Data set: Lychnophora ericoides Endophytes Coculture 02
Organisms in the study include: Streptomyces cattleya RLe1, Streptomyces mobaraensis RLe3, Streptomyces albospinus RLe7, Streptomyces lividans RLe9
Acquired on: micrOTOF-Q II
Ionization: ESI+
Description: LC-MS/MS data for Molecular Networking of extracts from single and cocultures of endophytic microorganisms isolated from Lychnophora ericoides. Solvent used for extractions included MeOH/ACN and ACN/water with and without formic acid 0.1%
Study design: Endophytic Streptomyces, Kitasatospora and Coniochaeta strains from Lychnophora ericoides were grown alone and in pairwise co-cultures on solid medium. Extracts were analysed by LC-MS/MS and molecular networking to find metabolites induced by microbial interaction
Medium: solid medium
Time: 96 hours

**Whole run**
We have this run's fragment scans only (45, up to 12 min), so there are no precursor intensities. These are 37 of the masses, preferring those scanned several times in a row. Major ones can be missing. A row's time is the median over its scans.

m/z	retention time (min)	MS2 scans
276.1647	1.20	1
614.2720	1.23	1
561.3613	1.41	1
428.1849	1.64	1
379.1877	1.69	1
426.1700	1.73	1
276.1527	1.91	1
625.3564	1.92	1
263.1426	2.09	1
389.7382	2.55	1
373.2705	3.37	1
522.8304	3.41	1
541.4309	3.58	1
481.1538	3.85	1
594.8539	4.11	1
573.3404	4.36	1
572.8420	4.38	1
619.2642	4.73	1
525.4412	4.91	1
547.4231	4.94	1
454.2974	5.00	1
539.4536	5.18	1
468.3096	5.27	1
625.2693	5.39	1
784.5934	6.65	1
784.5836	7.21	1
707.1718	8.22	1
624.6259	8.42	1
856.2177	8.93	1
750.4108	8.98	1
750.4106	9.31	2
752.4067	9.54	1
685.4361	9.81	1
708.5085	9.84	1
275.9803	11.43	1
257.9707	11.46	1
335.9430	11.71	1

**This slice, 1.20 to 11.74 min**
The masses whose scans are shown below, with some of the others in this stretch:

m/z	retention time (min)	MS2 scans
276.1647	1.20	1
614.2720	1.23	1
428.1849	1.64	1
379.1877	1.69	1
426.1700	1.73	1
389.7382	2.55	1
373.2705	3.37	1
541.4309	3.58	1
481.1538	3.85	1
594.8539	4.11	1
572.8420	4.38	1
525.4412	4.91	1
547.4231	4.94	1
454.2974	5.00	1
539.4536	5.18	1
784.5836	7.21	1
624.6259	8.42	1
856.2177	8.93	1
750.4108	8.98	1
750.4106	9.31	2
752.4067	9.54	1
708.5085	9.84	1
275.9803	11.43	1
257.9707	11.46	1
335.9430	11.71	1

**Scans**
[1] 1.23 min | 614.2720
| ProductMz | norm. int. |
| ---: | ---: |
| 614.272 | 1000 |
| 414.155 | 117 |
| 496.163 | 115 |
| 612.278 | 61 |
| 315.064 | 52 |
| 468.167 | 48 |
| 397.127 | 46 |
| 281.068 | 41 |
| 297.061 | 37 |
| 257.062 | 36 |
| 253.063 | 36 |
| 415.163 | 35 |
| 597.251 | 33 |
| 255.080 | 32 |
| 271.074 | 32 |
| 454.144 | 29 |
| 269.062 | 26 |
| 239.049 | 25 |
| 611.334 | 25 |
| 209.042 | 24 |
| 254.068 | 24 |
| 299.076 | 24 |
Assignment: No formula scored well. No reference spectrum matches.

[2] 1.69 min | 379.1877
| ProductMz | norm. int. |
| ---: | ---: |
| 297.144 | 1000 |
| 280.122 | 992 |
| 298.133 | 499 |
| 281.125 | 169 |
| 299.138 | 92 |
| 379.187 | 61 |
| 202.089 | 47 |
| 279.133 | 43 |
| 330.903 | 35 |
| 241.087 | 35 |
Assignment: No formula scored well. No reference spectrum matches.

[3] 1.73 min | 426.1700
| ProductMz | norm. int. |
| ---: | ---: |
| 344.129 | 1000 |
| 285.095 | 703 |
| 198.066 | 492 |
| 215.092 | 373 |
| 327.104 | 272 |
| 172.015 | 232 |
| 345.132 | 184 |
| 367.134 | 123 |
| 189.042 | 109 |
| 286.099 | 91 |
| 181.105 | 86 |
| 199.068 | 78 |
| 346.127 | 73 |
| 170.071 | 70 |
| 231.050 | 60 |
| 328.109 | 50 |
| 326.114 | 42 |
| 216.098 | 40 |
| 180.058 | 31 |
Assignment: Formula candidates: C19H28N3O6S+, score 0.11. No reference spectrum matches.

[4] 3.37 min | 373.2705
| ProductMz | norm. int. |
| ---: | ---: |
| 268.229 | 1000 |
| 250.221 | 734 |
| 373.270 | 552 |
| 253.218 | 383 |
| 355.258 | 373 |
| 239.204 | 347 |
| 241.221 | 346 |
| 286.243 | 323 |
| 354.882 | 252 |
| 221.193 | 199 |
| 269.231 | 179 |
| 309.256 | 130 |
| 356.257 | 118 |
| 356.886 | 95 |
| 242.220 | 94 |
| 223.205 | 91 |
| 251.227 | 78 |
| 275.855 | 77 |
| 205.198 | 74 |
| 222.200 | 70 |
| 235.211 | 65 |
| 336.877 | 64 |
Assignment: Losses from the precursor: H2O to 355.258, CH2O2 + H2O to 309.256. No formula scored well. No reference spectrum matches.

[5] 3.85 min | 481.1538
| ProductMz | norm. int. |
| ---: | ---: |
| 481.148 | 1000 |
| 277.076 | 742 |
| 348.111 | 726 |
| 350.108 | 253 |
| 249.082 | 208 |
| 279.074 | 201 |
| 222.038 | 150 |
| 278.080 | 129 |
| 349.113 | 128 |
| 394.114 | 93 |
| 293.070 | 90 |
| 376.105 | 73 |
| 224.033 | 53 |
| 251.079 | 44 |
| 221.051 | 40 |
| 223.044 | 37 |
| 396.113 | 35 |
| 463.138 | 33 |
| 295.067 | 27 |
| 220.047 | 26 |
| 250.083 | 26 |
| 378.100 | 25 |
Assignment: Tentatively JBIR-34, Cc1c(Cl)cc2c(c(C3=NC(C)(C(=O)NC(C)C(=O)NC(CO)C(=O)O)CO3)cn2C)c1O or a related isomer (C21H25ClN4O7, [M+H]+).
Peak formulas, by exact mass: 221.051: C5H9N4O6+ | 249.082: C7H13N4O6+ | 376.105: C18H19ClN3O4+ (loss of C3H7NO3) | 394.114: C18H21ClN3O5+ (loss of C3H5NO2) | 463.138: C21H24ClN4O6+ (loss of H2O) | 481.148: C21H26ClN4O7+ (precursor)

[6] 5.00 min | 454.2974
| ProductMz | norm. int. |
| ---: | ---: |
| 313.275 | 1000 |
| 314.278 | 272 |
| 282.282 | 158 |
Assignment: Likely the lipid LPE 16:0 (C21H44NO7P, [M+H]+).
Peak formulas, by exact mass: 282.282: C18H36NO+ (loss of C3H9O6P) | 313.275: C19H37O3+ (loss of C2H8NO4P)

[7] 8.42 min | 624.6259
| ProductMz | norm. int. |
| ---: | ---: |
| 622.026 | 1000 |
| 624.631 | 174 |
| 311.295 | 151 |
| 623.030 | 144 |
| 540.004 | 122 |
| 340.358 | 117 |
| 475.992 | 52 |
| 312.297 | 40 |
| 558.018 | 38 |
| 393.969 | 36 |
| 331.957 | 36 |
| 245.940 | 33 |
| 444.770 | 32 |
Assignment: Best ion formula, uncertain: C40H82NO3+. Some main peaks are unassigned, so the spectrum may be mixed.

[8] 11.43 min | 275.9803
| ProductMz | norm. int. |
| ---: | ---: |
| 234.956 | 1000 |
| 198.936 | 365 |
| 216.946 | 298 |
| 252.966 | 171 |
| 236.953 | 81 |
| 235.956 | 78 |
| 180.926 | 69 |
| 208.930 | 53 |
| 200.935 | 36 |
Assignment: Reads as inorganic or metal-containing ion.

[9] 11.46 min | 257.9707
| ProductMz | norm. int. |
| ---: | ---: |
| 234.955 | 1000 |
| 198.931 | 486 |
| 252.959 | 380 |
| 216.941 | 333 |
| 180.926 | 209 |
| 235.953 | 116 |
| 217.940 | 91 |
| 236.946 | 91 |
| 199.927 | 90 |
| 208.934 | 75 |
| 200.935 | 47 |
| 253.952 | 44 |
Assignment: Reads as inorganic or metal-containing ion.

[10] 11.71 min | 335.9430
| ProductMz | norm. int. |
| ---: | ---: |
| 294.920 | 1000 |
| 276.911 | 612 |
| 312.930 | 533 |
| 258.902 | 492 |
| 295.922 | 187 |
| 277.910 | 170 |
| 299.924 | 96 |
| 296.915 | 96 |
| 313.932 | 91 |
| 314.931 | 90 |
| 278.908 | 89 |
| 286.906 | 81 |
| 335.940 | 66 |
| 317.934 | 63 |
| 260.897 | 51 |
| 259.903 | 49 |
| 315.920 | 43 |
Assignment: Reads as inorganic or metal-containing ion.

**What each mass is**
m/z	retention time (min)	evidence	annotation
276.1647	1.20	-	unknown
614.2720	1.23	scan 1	unknown
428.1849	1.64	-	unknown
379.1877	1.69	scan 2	unknown
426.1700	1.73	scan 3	unknown
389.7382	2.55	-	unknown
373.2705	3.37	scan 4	unknown
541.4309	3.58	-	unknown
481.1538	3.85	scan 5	tentatively JBIR-34 or an isomer, C21H25ClN4O7 [M+H]+
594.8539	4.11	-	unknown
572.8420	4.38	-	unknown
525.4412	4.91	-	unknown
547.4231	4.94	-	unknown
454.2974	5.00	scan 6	likely LPE 16:0, C21H44NO7P [M+H]+
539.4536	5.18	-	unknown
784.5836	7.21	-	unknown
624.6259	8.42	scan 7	tentatively C40H82NO3+ (the spectrum may be mixed)
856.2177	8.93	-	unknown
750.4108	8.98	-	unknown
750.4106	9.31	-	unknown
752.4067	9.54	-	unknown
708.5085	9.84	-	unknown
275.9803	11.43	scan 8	probably an inorganic or metal-containing ion
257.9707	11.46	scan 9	probably an inorganic or metal-containing ion
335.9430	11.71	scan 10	probably an inorganic or metal-containing ion